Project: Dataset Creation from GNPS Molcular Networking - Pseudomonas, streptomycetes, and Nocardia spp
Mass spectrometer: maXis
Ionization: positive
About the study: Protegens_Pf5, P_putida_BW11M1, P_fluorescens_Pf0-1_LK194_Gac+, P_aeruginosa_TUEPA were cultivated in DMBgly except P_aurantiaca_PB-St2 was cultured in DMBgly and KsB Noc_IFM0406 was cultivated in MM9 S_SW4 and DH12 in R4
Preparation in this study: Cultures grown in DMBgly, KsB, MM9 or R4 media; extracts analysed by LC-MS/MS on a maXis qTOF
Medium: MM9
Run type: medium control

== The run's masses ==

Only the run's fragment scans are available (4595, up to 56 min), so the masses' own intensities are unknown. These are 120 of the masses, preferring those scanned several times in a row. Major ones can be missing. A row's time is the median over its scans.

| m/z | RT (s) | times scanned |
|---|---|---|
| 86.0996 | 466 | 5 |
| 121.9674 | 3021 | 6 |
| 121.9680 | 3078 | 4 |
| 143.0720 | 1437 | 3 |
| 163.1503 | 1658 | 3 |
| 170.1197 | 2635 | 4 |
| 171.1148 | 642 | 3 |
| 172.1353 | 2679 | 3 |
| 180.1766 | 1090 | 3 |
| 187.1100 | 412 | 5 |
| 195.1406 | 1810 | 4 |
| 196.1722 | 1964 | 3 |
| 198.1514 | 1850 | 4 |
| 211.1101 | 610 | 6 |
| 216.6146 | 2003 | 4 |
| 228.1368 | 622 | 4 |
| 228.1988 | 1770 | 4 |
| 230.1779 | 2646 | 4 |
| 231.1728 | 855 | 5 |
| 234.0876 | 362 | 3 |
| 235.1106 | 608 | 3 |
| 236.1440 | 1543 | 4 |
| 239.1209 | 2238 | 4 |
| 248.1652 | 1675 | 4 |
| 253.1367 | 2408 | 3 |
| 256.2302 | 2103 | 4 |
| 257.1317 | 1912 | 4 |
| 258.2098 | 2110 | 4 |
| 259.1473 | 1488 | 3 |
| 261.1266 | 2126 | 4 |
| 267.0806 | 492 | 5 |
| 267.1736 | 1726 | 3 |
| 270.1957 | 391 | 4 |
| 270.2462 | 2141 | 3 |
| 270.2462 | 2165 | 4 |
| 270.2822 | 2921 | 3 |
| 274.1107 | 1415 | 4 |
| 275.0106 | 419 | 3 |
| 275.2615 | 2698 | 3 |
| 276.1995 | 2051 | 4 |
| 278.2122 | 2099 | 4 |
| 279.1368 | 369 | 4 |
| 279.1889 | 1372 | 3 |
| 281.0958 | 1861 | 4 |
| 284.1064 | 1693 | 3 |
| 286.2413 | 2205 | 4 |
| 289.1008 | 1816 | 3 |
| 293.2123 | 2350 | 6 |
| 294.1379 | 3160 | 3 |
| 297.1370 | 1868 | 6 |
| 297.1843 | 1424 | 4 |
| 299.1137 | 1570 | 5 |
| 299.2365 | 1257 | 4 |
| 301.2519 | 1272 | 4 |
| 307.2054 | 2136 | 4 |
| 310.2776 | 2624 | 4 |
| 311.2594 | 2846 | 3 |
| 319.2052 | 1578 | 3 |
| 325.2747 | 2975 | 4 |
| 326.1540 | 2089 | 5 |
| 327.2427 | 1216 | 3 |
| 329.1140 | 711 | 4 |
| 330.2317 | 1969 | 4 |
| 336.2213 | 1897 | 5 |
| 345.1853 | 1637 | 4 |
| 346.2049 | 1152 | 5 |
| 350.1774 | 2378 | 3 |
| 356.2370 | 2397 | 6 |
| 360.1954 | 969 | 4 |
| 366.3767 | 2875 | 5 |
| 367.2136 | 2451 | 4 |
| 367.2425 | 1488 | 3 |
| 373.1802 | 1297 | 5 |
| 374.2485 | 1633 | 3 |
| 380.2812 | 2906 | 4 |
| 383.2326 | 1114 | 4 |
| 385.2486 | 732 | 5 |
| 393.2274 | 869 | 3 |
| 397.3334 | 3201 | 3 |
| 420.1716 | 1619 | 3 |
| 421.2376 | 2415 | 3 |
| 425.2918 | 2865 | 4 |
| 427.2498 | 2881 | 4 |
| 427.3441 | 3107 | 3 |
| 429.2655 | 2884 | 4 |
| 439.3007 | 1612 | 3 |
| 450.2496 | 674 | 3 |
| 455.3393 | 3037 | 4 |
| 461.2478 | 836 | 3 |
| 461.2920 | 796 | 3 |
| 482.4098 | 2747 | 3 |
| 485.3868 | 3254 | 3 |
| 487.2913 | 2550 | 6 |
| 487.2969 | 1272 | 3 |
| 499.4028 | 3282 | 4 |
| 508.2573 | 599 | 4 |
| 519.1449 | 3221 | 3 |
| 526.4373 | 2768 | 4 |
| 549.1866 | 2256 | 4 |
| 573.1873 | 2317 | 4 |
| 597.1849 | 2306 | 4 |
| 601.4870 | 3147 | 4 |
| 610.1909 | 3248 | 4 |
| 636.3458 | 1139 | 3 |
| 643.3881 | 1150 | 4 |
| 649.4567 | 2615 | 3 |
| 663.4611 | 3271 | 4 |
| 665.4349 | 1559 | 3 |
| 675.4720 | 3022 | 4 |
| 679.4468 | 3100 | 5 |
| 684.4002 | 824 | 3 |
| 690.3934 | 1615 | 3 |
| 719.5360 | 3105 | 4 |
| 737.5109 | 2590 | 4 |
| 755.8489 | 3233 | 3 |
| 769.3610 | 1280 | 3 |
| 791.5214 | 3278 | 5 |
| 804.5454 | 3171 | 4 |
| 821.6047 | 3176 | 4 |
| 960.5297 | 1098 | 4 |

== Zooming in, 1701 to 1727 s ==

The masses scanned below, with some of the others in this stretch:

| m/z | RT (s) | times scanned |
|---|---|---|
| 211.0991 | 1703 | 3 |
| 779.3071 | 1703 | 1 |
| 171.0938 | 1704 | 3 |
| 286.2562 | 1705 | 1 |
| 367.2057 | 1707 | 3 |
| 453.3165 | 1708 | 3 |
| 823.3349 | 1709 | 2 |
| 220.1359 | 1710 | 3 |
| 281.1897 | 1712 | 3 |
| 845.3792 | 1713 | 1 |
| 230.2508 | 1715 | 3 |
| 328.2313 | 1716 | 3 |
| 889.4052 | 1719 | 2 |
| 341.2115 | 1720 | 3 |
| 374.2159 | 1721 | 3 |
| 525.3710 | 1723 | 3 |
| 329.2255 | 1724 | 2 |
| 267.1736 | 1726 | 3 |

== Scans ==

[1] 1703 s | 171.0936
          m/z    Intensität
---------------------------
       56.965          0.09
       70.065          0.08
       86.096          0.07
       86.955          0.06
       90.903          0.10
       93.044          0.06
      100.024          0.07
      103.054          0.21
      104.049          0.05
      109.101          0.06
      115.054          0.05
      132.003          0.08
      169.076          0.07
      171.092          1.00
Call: Tentative composition C11H11N2+.

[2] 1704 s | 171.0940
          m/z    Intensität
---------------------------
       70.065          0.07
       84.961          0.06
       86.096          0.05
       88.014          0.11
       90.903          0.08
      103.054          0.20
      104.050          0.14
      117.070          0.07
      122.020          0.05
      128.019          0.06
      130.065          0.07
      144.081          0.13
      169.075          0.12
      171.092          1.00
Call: Neutral losses: HCN to 144.081. Fragments with one fitting formula: 144.081 C10H10N+, 117.070 C9H9+, 70.065 C4H8N+. Possible markers: 70.065 (proline immonium). Candidate ion formulas, none certain: C11H11N2+ 0.20. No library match.

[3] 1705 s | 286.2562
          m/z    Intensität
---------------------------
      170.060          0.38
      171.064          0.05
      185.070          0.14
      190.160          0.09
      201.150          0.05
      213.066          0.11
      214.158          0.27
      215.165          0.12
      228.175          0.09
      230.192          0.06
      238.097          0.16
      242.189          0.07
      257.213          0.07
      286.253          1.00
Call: Neutral losses: C4H8 to 230.192. No confident formula. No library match.

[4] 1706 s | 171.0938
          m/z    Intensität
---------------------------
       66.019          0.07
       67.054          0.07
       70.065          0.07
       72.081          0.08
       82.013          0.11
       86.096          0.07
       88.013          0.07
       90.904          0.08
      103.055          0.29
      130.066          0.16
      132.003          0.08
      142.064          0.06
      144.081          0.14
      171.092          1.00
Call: Neutral losses: HCN to 144.081. Fragments with one fitting formula: 144.081 C10H10N+, 130.066 C9H8N+, 103.055 C8H7+, 86.096 C5H12N+, 72.081 C4H10N+, 70.065 C4H8N+, 67.054 C5H7+. Possible markers: 130.066 (indole methylene), 86.096 (leucine or isoleucine immonium), 70.065 (proline immonium). Candidate ion formulas, none certain: C11H11N2+ 0.31. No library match.

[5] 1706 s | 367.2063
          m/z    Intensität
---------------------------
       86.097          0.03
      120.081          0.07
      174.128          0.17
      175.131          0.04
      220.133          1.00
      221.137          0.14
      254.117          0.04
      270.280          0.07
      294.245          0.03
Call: Fragments with one fitting formula: 174.128 C12H16N+, 120.081 C8H10N+. Candidate ion formulas, none certain: C22H27N2O3+ 0.10. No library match.

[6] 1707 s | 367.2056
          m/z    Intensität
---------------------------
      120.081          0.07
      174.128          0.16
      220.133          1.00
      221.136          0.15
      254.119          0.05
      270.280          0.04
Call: Candidate ion formulas, none certain: C22H27N2O3+ 0.80. Top candidate: [M+H]+ of C22H26N2O3. Under C22H27N2O3+: fragment formulas: 254.119 C16H16NO2+, 220.133 C13H18NO2+, 174.128 C12H16N+, 120.081 C8H10N+. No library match.

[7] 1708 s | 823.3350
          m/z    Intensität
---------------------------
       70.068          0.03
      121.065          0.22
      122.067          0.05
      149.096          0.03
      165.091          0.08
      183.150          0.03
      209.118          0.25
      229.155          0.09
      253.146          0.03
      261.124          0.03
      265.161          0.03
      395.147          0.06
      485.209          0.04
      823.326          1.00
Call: Fragments with one fitting formula: 149.096 C10H13O+, 121.065 C8H9O+. No confident formula. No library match.

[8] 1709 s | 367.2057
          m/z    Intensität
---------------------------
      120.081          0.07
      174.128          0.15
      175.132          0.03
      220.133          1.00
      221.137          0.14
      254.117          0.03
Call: Candidate ion formulas, none certain: C22H27N2O3+ 0.67. Top candidate: [M+H]+ of C22H26N2O3. Under C22H27N2O3+: fragments: 220.133 C13H18NO2+, 174.128 C12H16N+, 120.081 C8H10N+. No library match.

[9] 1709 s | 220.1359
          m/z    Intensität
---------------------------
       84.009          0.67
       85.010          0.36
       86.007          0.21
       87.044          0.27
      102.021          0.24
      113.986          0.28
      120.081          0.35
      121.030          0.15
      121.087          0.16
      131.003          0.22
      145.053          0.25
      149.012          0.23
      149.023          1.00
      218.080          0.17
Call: Fragments with one fitting formula: 87.044 C4H7O2+. No confident formula. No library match.

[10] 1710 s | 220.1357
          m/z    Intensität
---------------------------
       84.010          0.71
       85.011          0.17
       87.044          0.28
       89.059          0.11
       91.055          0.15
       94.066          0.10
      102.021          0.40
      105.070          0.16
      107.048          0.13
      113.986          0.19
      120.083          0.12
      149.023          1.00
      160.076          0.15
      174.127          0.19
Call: Tentative composition C13H18NO2+. Some main peaks are unassigned, so the spectrum may be mixed.

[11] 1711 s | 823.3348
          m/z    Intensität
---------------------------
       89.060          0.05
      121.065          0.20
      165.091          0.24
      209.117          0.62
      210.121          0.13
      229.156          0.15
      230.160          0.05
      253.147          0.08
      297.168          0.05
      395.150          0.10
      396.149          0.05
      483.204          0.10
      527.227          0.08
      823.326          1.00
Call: Fragments with one fitting formula: 121.065 C8H9O+, 89.060 C4H9O2+. No confident formula. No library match.

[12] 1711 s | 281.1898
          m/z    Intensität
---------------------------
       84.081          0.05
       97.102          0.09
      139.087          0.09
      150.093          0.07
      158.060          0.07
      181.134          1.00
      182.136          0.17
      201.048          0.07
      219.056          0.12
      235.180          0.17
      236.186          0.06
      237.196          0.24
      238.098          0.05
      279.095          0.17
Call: Candidate ion formulas, none certain: C15H25N2O3+ 0.12. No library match.

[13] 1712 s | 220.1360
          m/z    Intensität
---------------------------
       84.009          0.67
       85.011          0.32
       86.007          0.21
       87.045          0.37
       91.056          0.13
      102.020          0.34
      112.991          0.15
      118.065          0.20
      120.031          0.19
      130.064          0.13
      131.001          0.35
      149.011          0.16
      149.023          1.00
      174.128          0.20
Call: Neutral losses: CH2O2 to 174.128. Fragments with one fitting formula: 87.045 C4H7O2+. No confident formula. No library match.

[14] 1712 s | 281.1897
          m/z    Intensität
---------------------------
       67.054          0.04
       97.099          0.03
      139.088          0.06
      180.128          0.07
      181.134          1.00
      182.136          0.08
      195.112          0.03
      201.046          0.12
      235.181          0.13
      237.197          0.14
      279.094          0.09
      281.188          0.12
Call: Neutral losses: CO2 to 237.197, CH2O2 to 235.181. Candidate ion formulas, none certain: C15H25N2O3+ 0.09. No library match.

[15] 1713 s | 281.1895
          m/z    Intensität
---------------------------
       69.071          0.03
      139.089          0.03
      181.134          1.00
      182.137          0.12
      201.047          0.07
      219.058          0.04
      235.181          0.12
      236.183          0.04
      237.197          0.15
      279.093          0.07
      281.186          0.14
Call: Composition C15H25N2O3+; not identified further. (p = 1.00).
Peaks:
181.134 C10H17N2O+
235.181 C14H23N2O+
237.197 C14H25N2O+
281.186 C15H25N2O3+ precursor

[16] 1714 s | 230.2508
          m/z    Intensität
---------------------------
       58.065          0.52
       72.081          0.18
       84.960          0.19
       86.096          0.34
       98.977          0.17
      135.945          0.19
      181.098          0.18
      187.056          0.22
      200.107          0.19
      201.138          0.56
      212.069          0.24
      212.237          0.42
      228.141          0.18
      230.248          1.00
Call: Tentative composition C14H32NO+. Some main peaks are unassigned, so the spectrum may be mixed.

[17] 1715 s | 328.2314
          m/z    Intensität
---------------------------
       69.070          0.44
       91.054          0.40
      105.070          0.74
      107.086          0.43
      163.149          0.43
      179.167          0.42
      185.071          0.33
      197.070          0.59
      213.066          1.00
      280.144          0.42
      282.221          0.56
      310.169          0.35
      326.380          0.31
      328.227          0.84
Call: Fragments with one fitting formula: 163.149 C12H19+, 107.086 C8H11+, 105.070 C8H9+, 91.054 C7H7+, 69.070 C5H9+. Possible markers: 91.054 (benzyl or tropylium). No confident formula. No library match.

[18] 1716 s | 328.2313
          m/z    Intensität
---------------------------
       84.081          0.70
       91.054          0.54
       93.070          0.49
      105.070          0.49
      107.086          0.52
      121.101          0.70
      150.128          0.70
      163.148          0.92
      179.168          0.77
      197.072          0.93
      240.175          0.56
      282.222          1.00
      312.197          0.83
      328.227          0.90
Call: Tentative composition C21H30NO2+. (p = 0.51).
Peaks:
84.081 C5H10N+
91.054 C7H7+
93.070 C7H9+
105.070 C8H9+
107.086 C8H11+
121.101 C9H13+
150.128 C10H16N+
163.148 C12H19+
240.175 C17H22N+
282.222 C20H28N+
312.197 C20H26NO2+
328.227 C21H30NO2+ precursor

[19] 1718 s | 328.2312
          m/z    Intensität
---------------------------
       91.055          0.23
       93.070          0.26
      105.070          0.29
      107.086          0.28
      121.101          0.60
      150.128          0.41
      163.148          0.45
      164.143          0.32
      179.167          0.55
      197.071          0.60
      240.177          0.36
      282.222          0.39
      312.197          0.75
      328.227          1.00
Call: Tentative composition C21H30NO2+. (p = 0.51).
Peaks:
91.055 C7H7+
93.070 C7H9+
105.070 C8H9+
107.086 C8H11+
121.101 C9H13+
150.128 C10H16N+
163.148 C12H19+
164.143 C11H18N+
282.222 C20H28N+
312.197 C20H26NO2+
328.227 C21H30NO2+ precursor

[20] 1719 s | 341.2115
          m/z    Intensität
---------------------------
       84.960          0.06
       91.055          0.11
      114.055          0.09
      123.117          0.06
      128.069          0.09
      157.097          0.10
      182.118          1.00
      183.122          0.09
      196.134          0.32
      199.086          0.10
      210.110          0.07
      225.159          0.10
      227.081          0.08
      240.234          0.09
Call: Fragments with one fitting formula: 123.117 C9H15+, 114.055 C5H8NO2+, 91.055 C7H7+. No confident formula. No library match.

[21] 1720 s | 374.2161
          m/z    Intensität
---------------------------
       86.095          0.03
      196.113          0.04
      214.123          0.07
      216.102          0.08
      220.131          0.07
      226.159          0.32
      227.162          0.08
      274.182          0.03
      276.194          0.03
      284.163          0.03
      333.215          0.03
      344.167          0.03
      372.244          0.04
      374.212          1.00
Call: No confident formula. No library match.

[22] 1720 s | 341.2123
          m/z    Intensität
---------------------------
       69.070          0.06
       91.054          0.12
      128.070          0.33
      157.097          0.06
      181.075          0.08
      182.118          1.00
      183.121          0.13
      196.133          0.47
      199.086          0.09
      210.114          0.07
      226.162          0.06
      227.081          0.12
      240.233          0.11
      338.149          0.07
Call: Fragments with one fitting formula: 128.070 C6H10NO2+, 91.054 C7H7+, 69.070 C5H9+. No confident formula. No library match.

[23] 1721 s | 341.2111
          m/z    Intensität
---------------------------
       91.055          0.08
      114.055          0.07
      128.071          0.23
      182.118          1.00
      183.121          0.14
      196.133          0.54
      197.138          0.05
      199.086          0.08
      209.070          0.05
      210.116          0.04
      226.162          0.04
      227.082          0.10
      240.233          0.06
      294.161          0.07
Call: Fragments with one fitting formula: 128.071 C6H10NO2+, 114.055 C5H8NO2+, 91.055 C7H7+. Candidate ion formulas, none certain: C17H29N2O5+ 0.14. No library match.

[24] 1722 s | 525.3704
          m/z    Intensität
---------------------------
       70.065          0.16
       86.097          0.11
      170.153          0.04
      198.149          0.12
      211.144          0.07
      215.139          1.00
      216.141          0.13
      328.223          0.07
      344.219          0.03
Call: Likely formula C27H48N4O6 ([M+H]+, ion C27H49N4O6+). (p = 0.93).
Peaks:
70.065 C4H8N+
86.097 C5H12N+
198.149 C11H20NO2+
211.144 C11H19N2O2+
215.139 C10H19N2O3+
328.223 C16H30N3O4+

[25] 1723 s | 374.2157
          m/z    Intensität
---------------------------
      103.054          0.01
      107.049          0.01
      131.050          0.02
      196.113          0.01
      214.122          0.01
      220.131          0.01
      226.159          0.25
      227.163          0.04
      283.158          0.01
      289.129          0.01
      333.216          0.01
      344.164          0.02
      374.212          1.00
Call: Candidate ion formulas, none certain: C25H28NO2+ 0.82. Under C25H28NO2+: peaks explained: 344.164 C23H22NO2+, 226.159 C16H20N+, 196.113 C14H14N+, 131.050 C9H7O+, 107.049 C7H7O+, 103.054 C8H7+. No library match.

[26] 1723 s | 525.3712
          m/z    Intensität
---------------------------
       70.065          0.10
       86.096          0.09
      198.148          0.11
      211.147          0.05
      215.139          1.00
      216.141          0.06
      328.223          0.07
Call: Likely formula C27H48N4O6 ([M+H]+, ion C27H49N4O6+). (p = 0.94).
Peaks:
70.065 C4H8N+
86.096 C5H12N+
198.148 C11H20NO2+
211.147 C16H19+
215.139 C10H19N2O3+
328.223 C16H30N3O4+

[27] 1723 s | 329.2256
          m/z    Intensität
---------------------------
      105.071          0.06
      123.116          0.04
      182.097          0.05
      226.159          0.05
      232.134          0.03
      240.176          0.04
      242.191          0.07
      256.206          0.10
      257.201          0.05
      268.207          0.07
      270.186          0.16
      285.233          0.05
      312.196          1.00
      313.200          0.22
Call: Tentative composition C20H29N2O2+. (p = 0.66).
Peaks:
105.071 C8H9+
182.097 C13H12N+
226.159 C16H20N+
242.191 C17H24N+
256.206 C18H26N+
257.201 C17H25N2+
268.207 C19H26N+
270.186 C18H24NO+
285.233 C19H29N2+
312.196 C20H26NO2+

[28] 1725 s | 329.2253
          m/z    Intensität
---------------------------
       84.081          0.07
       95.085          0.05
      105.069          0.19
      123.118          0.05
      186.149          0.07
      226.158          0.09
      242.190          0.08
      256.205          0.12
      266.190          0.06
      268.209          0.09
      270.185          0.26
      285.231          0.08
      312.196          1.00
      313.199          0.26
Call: Tentative composition C20H29N2O2+. (p = 0.66).
Peaks:
84.081 C5H10N+
95.085 C7H11+
105.069 C8H9+
123.118 C9H15+
186.149 C10H20NO2+
242.190 C17H24N+
256.205 C18H26N+
266.190 C19H24N+
270.185 C18H24NO+
312.196 C20H26NO2+

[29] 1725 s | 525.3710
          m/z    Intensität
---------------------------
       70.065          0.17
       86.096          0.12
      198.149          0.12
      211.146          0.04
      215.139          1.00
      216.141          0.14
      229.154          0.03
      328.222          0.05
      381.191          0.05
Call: Likely formula C27H48N4O6 ([M+H]+, ion C27H49N4O6+). (p = 0.93).
Peaks:
70.065 C4H8N+
86.096 C5H12N+
198.149 C11H20NO2+
215.139 C10H19N2O3+
328.222 C16H30N3O4+

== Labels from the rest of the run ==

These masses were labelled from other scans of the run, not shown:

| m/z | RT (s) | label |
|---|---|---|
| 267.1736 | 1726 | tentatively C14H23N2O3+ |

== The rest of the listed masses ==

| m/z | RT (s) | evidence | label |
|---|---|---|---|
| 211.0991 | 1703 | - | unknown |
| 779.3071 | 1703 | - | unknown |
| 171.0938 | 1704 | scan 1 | tentatively C11H11N2+ |
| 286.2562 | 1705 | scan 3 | unknown |
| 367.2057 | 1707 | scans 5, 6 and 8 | unknown |
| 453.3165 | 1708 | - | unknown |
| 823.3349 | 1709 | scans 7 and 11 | unknown |
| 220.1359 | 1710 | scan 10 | tentatively C13H18NO2+ (the spectrum may be mixed) |
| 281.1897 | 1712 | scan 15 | C15H25N2O3+ |
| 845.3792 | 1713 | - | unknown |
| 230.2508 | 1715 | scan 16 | tentatively C14H32NO+ (the spectrum may be mixed) |
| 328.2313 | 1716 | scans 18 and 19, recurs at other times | tentatively C21H30NO2+ (perhaps background, or a peak's tail) |
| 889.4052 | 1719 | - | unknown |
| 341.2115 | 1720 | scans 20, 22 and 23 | unknown |
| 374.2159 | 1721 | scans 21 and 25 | unknown |
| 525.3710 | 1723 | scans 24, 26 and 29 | probably C27H48N4O6 [M+H]+ |
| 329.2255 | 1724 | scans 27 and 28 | tentatively C20H29N2O2+ |